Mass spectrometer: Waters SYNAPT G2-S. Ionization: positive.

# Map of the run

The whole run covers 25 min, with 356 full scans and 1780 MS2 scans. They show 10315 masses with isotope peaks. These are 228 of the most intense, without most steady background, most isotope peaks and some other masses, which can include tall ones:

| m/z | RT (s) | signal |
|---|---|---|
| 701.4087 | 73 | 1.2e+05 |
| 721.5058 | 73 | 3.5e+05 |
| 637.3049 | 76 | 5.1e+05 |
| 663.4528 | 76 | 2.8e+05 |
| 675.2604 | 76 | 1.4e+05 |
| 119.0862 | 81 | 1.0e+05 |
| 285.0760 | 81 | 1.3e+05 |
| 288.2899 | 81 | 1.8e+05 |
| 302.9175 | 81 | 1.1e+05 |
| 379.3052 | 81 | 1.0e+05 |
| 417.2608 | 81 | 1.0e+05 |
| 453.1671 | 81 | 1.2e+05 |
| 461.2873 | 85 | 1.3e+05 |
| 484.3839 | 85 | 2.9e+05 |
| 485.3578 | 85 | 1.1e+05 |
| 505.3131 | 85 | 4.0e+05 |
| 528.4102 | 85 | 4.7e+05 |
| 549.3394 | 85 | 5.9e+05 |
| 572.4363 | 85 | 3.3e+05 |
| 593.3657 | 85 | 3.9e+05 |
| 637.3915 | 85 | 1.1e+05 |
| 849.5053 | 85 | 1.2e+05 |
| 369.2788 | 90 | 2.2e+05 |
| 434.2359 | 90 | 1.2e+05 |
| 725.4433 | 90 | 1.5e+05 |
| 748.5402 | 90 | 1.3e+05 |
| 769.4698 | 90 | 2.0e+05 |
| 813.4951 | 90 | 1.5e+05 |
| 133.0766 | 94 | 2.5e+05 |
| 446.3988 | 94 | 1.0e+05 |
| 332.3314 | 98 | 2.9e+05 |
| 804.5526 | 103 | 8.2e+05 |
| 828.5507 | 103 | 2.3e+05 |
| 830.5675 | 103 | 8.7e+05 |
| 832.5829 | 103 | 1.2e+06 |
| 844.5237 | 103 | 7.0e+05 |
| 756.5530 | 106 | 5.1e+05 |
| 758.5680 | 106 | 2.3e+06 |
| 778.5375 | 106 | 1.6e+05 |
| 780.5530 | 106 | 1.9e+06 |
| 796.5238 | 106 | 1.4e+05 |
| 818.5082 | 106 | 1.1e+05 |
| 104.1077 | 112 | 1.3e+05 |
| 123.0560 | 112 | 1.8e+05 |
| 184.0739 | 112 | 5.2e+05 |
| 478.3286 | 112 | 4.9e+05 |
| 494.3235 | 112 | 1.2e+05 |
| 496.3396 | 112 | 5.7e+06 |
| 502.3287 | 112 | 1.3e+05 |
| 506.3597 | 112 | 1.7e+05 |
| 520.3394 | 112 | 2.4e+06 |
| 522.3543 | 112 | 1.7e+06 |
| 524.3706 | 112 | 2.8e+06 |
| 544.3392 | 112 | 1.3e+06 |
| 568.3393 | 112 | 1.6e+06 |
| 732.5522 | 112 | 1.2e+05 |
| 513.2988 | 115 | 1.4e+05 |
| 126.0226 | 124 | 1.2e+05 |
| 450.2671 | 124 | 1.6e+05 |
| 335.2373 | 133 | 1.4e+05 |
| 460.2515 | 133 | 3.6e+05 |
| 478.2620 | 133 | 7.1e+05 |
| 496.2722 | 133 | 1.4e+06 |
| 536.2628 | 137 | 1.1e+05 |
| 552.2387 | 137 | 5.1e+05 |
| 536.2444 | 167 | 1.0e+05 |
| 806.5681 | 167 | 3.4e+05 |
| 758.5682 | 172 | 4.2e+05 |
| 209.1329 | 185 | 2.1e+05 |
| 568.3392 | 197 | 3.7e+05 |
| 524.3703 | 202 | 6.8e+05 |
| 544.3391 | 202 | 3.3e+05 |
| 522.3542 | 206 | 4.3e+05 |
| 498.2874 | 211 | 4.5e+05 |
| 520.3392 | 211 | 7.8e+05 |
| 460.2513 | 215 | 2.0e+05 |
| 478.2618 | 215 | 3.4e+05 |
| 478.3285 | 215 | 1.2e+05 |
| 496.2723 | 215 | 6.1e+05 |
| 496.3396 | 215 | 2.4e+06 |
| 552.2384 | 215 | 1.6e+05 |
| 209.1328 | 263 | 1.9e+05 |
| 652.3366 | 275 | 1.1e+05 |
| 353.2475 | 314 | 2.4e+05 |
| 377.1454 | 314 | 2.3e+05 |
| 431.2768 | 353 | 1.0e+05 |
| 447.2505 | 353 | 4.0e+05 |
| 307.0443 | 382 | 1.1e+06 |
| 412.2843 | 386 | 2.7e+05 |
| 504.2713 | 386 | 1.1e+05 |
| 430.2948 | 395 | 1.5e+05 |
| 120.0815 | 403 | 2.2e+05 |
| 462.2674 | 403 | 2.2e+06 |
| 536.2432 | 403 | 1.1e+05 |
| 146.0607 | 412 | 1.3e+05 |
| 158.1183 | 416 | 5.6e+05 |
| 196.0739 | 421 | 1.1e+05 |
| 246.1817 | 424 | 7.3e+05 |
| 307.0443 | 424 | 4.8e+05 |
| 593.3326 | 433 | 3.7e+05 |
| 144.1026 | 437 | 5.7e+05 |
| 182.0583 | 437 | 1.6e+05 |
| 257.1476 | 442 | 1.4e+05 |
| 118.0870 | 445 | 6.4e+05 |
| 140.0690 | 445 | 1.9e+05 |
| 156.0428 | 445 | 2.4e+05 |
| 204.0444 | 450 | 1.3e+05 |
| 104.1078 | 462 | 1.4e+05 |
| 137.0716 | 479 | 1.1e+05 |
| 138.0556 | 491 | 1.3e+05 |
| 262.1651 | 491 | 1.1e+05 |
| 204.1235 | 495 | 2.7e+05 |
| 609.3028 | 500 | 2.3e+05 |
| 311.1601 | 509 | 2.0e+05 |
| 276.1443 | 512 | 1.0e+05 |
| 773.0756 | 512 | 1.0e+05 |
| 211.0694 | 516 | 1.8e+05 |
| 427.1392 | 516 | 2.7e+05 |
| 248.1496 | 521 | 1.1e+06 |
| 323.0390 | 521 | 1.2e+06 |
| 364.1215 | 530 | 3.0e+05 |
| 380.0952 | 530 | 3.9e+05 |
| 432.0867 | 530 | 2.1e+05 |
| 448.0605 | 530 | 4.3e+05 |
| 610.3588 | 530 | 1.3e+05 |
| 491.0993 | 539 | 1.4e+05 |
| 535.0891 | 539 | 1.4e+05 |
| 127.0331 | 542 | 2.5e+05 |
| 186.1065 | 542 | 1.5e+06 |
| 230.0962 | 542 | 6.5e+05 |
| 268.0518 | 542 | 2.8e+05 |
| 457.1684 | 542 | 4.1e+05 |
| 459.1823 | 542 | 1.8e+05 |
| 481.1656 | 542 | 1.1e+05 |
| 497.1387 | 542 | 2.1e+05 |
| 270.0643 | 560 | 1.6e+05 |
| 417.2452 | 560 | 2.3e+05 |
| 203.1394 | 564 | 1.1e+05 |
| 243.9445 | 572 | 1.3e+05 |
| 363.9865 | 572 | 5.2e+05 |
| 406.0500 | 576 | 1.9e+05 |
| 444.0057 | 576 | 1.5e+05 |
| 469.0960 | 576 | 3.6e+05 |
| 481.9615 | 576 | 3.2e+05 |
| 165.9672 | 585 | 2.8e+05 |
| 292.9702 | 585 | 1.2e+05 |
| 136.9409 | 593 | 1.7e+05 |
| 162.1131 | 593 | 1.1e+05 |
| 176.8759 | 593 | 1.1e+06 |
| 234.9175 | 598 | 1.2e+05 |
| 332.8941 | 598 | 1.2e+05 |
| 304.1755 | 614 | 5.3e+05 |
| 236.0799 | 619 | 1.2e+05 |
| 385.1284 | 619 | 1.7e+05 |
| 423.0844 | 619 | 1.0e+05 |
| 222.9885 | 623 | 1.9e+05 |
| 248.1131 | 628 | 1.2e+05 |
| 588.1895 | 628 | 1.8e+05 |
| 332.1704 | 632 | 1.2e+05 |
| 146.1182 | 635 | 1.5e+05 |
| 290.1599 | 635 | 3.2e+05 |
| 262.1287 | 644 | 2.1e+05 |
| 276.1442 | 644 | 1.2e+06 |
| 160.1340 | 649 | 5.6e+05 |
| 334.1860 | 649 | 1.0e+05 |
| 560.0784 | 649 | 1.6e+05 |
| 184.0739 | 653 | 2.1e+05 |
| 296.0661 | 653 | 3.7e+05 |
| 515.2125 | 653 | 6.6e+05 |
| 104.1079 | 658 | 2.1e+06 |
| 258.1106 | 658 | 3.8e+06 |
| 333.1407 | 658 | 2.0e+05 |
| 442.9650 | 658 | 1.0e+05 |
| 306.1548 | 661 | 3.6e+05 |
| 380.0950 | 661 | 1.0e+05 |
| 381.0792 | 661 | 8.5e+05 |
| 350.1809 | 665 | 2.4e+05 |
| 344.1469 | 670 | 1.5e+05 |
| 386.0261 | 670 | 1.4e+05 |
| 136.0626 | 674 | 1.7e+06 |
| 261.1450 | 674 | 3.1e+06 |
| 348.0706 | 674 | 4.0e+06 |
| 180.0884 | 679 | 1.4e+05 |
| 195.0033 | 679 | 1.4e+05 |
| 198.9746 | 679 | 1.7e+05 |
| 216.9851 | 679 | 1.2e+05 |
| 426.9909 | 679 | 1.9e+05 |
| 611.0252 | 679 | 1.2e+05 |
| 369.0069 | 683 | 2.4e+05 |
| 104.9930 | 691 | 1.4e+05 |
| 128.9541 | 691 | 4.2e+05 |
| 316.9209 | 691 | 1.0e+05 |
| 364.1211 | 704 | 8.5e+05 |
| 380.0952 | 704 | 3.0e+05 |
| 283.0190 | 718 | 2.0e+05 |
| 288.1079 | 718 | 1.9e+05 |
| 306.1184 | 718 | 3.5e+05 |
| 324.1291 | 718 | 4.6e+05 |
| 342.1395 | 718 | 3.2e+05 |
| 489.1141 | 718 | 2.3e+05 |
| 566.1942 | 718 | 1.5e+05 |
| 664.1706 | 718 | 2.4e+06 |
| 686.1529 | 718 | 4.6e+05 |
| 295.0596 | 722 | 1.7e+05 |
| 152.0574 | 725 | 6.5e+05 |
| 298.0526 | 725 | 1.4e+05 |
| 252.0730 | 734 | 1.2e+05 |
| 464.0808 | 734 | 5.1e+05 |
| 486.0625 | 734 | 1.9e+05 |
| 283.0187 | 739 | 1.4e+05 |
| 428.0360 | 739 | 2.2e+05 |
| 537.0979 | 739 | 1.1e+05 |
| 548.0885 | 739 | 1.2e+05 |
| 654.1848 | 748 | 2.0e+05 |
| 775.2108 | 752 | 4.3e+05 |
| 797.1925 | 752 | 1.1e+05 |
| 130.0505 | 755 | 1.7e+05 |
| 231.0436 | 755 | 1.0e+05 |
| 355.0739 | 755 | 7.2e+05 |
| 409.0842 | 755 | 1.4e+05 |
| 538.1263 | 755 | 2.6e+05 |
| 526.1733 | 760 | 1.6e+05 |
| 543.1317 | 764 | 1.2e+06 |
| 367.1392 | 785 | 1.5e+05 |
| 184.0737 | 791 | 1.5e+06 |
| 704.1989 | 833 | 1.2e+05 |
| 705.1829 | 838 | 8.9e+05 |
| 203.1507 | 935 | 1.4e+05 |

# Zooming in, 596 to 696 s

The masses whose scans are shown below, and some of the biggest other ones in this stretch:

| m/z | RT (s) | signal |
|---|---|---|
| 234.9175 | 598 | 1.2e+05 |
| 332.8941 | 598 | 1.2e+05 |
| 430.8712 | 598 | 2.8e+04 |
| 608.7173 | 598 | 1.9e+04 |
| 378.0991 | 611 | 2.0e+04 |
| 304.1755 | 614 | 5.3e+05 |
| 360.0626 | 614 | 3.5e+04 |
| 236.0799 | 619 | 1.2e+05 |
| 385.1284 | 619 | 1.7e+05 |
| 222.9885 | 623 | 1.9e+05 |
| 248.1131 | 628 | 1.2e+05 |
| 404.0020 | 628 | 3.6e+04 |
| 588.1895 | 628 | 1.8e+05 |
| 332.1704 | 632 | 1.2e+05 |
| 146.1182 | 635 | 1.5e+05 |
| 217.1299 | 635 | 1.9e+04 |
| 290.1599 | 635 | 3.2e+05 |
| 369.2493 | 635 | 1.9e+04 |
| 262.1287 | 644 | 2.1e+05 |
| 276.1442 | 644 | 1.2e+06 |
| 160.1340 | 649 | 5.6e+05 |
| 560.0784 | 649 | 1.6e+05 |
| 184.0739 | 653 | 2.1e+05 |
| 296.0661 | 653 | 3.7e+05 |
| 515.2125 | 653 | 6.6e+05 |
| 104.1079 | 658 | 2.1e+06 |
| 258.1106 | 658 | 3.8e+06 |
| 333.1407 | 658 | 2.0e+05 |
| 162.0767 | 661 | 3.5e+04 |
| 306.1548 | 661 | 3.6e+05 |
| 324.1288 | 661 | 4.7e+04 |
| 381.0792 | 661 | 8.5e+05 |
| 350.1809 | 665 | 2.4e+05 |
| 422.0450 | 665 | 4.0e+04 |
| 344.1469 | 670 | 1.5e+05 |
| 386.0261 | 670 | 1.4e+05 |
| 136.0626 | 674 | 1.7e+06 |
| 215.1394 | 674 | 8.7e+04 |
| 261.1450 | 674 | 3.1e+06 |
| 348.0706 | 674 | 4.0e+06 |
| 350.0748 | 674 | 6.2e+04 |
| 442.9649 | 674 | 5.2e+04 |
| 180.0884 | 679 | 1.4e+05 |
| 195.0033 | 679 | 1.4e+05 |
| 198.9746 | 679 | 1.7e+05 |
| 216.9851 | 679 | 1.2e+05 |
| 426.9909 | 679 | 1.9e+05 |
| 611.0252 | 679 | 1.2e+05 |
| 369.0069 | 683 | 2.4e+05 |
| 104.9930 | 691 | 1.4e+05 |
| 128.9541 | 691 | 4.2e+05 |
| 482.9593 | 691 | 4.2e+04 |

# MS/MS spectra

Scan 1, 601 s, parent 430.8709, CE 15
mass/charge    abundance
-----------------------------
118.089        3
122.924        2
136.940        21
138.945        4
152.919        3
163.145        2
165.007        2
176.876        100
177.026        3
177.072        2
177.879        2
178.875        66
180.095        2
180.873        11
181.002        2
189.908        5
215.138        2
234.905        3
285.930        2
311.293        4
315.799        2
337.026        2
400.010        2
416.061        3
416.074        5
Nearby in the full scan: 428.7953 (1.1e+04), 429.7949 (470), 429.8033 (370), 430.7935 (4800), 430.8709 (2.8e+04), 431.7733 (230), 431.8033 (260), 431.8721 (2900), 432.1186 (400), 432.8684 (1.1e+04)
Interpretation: Likely inorganic or metal-containing ion.

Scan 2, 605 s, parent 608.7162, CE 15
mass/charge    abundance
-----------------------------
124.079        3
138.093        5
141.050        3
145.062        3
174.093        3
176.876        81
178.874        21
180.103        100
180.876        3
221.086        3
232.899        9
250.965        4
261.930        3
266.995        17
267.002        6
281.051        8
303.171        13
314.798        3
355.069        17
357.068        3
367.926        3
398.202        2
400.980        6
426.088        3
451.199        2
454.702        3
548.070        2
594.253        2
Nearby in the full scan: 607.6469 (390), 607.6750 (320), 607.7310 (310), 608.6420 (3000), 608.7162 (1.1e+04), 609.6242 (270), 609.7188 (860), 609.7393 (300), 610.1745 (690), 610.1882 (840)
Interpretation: Likely inorganic or metal-containing ion. A better scan would help confirm this.

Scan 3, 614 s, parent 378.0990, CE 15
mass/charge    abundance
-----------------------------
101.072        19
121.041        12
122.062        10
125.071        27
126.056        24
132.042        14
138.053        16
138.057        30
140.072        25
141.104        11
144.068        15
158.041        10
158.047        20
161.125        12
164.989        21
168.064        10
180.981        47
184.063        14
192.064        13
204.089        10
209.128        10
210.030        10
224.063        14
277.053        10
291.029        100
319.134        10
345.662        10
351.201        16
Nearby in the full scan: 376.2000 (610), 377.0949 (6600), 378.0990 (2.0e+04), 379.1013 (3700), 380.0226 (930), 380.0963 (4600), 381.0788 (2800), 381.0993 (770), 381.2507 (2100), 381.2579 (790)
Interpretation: Fragments with one fitting formula: 158.047 C7H4N5+, 126.056 C6H8NO2+, 101.072 C4H9N2O+.

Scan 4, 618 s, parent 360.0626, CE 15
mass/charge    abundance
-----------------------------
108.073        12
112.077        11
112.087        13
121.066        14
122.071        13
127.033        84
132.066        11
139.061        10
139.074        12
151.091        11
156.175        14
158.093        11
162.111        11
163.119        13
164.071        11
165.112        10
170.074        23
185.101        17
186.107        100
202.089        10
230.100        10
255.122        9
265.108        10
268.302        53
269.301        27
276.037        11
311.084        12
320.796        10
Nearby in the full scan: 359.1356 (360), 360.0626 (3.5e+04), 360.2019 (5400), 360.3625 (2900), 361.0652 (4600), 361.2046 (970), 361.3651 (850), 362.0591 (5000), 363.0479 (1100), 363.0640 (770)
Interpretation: Fragments with one fitting formula: 158.093 C6H12N3O2+, 156.175 C10H22N+, 132.066 C5H10NO3+, 122.071 C6H8N3+.

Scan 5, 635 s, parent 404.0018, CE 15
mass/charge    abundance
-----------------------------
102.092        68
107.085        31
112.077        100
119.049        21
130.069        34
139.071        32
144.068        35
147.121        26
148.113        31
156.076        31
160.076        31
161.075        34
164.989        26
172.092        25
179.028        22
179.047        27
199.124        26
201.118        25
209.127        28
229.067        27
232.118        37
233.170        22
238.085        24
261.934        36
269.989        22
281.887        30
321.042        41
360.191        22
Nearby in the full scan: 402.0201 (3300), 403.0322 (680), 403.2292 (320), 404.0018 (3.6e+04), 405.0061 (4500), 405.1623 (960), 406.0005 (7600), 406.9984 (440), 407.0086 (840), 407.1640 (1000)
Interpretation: Fragments with one fitting formula: 148.113 C10H14N+, 102.092 C5H12NO+.

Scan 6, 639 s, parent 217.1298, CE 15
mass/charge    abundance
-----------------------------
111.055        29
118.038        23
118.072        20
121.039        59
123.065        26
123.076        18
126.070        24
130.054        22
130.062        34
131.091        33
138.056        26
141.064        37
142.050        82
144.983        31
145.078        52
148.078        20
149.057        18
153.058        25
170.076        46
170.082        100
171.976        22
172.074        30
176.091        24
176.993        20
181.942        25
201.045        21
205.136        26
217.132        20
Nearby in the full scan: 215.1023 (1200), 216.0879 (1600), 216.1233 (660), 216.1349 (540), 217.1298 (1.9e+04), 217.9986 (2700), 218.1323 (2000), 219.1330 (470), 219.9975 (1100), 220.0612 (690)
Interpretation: Fragments with one fitting formula: 170.082 C8H12NO3+, 142.050 C6H8NO3+.

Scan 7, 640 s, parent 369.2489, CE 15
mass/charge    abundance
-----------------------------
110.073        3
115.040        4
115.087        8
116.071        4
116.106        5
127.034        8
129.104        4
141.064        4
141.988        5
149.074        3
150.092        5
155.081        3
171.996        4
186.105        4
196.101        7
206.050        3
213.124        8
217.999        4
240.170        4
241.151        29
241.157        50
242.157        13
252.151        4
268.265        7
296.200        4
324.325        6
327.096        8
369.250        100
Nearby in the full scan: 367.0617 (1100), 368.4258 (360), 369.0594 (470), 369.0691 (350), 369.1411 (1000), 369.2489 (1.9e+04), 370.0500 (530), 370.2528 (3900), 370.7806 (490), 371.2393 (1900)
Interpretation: Fragments with one fitting formula: 150.092 C9H12NO+, 116.071 C5H10NO2+, 115.087 C5H11N2O+, 115.040 C5H7O3+.

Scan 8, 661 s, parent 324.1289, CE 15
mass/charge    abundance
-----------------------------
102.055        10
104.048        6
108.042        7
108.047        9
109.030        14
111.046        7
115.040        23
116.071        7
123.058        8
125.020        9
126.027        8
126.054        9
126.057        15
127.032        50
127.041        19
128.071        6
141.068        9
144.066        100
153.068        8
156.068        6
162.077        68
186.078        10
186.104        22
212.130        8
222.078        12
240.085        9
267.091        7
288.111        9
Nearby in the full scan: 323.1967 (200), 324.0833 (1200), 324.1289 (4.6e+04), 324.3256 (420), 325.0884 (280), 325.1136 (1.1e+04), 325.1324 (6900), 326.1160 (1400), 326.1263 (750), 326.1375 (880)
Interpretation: Ion formula C12H22NO9+; adduct and structure open.
Assigned peaks:
m/z 102.055 C4H8NO2+
m/z 109.030 C6H5O2+
m/z 115.040 C5H7O3+
m/z 116.071 C5H10NO2+
m/z 128.071 C6H10NO2+
m/z 144.066 C6H10NO3+
m/z 162.077 C6H12NO4+
m/z 222.078 C11H12NO4+

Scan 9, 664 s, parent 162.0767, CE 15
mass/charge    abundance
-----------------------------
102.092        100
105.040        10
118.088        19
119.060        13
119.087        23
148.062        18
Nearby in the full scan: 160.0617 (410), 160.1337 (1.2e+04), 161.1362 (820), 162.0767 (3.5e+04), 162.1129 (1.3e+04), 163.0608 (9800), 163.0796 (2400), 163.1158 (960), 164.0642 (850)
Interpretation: Elutes with scan 8, which has this ion among its fragments, so it may be a piece formed before the scan. Going by this scan only: Tentative composition C6H12NO4+. A better scan would help confirm this.
Assigned peaks:
m/z 148.062 C5H10NO4+

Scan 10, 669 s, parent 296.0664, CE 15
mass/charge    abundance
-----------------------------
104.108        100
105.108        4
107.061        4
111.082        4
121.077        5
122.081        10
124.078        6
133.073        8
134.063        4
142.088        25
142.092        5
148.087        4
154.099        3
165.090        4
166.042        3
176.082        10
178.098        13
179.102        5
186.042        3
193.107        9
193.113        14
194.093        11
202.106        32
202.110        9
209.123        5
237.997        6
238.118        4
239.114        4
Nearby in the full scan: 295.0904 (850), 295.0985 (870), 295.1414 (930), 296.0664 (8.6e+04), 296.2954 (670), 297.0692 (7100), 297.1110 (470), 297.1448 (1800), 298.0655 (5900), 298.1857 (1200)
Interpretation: Fragments with one fitting formula: 122.081 C4H12NO3+, 104.108 C5H14NO+.

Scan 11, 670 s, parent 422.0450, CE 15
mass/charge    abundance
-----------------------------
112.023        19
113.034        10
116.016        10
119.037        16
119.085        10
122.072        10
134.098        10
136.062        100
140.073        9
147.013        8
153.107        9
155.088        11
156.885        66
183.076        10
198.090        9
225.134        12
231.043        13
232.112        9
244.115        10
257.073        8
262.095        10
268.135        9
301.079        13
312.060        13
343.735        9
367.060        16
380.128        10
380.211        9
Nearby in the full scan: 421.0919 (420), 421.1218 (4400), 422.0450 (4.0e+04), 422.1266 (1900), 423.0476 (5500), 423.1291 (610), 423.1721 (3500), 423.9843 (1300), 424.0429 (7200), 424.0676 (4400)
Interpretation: Fragments with one fitting formula: 136.062 C5H6N5+, 122.072 C6H8N3+.

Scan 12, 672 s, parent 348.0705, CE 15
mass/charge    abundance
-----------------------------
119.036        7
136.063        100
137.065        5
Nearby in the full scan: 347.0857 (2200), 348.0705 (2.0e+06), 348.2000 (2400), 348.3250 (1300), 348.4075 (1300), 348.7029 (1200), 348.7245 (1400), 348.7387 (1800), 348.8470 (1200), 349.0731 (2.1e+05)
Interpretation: Likely adenosine 5'-monophosphate, Nc1ncnc2c1ncn2C1OC(COP(=O)(O)O)C(O)C1O or a close isomer (C10H14N5O7P, [M+H]+).
Assigned peaks:
m/z 119.036 C5H3N4+
m/z 136.063 C5H6N5+
Ranked candidates for C10H14N5O7P [M+H]+:
adenosine 5'-monophosphate, Nc1ncnc2c1ncn2C1OC(COP(=O)(O)O)C(O)C1O (0.30)
3'-AMP, Nc1ncnc2c1ncn2C1OC(CO)C(OP(=O)(O)O)C1O (0.05)
2'-Adenylic acid, Nc1ncnc2c1ncn2C1OC(CO)C(O)C1OP(=O)(O)O (0.04)
none of these (0.61)

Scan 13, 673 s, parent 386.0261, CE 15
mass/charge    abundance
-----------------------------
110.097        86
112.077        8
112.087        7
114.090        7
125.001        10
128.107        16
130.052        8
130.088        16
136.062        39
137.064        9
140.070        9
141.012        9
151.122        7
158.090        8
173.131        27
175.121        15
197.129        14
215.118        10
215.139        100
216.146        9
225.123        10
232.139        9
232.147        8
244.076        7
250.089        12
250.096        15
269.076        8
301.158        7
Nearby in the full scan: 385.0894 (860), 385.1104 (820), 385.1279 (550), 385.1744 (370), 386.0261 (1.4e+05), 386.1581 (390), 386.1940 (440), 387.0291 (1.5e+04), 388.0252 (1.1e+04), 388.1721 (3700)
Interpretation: Appears at about the same time as scan 12, and together they fit one molecule, C10H14N5O7P, as [M+H]+ there and [M+K]+ here. The ion is then C10H14KN5O7P+.

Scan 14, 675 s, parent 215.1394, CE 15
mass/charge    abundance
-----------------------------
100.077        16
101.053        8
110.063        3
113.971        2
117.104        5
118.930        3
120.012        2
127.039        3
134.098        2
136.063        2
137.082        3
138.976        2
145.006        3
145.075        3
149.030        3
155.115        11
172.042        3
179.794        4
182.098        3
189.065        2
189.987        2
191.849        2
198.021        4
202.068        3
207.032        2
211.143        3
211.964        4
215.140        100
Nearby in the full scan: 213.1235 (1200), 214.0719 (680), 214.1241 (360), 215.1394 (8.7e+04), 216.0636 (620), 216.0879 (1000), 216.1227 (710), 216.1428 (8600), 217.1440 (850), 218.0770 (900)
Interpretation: Fragments with one fitting formula: 100.077 C5H10NO+.

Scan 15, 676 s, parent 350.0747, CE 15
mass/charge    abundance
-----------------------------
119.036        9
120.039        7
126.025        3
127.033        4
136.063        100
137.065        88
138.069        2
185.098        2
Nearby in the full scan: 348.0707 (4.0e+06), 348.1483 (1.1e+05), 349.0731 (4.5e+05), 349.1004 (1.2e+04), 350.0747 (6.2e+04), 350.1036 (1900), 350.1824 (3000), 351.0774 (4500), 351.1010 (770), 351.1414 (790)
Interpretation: Fragments with one fitting formula: 136.063 C5H6N5+, 119.036 C5H3N4+.

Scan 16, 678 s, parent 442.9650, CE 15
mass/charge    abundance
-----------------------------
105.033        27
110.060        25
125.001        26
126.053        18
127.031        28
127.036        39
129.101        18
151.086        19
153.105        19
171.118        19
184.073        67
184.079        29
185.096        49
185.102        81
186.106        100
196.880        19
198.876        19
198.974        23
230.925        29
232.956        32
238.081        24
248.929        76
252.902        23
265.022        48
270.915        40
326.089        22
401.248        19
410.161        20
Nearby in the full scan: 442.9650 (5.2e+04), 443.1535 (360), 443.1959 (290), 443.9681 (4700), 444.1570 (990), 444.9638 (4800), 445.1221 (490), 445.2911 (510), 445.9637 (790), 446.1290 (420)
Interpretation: Fragments with one fitting formula: 171.118 C13H15+, 110.060 C6H8NO+.

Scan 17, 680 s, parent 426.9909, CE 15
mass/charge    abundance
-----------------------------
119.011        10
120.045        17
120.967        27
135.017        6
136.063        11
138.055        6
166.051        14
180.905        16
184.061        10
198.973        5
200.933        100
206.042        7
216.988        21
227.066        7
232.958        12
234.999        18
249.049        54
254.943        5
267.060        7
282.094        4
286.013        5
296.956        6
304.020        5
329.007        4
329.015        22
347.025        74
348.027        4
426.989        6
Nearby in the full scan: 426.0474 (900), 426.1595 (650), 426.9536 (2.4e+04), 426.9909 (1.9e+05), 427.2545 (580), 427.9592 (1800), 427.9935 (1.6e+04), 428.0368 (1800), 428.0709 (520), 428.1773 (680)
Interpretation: Level 3: C9H14N2O12P2 | [M+Na]+ | Uridine 5'-diphosphate or isomer | O=c1nc(O)ccn1C1OC(COP(=O)(O)OP(=O)(O)O)C(O)C1O.
Assigned peaks:
m/z 119.011 C5H4NaO2+
m/z 135.017 C4H4N2NaO2+
m/z 138.055 C7H8NO2+
m/z 166.051 C8H8NO3+
m/z 184.061 C8H10NO4+
m/z 216.988 C5H7NaO6P+
m/z 227.066 C9H11N2O5+
m/z 234.999 C5H9NaO7P+
m/z 296.956 C5H8NaO9P2+
m/z 304.020 C8H12NNaO8P+
m/z 329.015 C9H11N2NaO8P+
m/z 426.989 C9H14N2NaO12P2+ precursor

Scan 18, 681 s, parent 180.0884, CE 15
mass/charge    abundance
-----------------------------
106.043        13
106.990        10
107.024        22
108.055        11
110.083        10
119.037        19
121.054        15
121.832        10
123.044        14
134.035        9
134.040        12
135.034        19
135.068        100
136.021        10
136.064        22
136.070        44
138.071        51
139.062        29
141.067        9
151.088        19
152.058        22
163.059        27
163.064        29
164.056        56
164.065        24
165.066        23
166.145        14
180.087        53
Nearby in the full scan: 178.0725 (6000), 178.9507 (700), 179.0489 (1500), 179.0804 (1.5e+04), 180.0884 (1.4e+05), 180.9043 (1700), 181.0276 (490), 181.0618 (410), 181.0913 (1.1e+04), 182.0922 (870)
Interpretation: Neutral losses: NH3 to 163.064, C2H4 to 152.058, CH3NO to 135.068. Fragments with one fitting formula: 139.062 C5H7N4O+, 107.024 C5H3N2O+.

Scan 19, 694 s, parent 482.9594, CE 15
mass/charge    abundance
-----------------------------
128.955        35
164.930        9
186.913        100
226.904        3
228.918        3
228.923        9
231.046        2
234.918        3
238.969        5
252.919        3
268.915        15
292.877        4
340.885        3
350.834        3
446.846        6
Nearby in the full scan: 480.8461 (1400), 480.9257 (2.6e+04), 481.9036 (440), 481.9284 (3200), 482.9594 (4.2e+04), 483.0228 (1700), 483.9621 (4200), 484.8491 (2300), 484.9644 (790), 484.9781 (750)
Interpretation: Likely inorganic or metal-containing ion.

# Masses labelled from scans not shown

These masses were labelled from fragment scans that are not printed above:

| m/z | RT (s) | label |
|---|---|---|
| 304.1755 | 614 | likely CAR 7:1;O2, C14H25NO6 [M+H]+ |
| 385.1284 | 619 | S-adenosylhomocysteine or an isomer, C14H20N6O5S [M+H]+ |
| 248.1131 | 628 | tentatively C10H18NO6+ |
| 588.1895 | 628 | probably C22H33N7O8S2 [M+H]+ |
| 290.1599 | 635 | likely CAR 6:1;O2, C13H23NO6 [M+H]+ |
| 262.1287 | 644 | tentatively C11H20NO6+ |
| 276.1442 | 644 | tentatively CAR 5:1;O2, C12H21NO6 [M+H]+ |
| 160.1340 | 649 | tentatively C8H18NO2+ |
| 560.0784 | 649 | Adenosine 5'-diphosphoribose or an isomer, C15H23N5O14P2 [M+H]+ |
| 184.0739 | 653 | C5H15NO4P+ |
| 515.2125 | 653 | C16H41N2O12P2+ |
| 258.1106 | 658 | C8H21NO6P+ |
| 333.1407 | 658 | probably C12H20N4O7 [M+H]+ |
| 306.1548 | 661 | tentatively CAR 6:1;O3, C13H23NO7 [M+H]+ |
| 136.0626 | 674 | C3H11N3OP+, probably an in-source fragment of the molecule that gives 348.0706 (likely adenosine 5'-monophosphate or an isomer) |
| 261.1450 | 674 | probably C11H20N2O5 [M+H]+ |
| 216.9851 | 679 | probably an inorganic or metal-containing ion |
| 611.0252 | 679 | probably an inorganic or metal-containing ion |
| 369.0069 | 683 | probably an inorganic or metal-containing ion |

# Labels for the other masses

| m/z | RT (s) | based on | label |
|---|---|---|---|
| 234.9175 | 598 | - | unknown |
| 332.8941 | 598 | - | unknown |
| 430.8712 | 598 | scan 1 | probably an inorganic or metal-containing ion |
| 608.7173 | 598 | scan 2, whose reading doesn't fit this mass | unknown |
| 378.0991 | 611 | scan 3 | unknown |
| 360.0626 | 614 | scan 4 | unknown |
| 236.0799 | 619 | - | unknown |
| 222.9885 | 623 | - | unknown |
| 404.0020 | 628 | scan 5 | unknown |
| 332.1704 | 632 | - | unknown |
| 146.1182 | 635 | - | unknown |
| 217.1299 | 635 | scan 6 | unknown |
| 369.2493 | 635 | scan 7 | unknown |
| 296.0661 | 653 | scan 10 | unknown |
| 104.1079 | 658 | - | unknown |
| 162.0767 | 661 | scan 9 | tentatively C6H12NO4+ |
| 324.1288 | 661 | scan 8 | C12H22NO9+ |
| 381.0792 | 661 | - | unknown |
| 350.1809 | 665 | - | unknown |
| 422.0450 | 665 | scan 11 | unknown |
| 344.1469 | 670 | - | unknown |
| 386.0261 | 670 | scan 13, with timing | probably [M+K]+ of the molecule that gives 348.0706 (likely adenosine 5'-monophosphate or an isomer) |
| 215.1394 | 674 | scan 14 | unknown |
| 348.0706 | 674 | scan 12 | likely adenosine 5'-monophosphate or an isomer, C10H14N5O7P [M+H]+ |
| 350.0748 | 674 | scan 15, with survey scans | probably an isotope peak of 348.0706 |
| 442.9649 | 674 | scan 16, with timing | probably [M+K]+ of the molecule that gives 426.9909 (tentatively Uridine 5'-diphosphate or an isomer) |
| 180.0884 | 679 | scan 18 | unknown |
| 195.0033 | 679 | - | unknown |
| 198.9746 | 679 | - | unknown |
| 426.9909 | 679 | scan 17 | tentatively Uridine 5'-diphosphate or an isomer, C9H14N2O12P2 [M+Na]+ |
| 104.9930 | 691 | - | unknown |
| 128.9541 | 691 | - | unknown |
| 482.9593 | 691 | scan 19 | probably an inorganic or metal-containing ion |

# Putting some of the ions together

- At 674 s, 3 masses probably come from one molecule, likely adenosine 5'-monophosphate or an isomer (C10H14N5O7P): 348.0706 [M+H]+, 386.0261 [M+K]+ and 136.0626 fragment.
- At 679 s, 2 masses probably come from one molecule, tentatively Uridine 5'-diphosphate or an isomer (C9H14N2O12P2): 426.9909 [M+Na]+ and 442.9649 [M+K]+.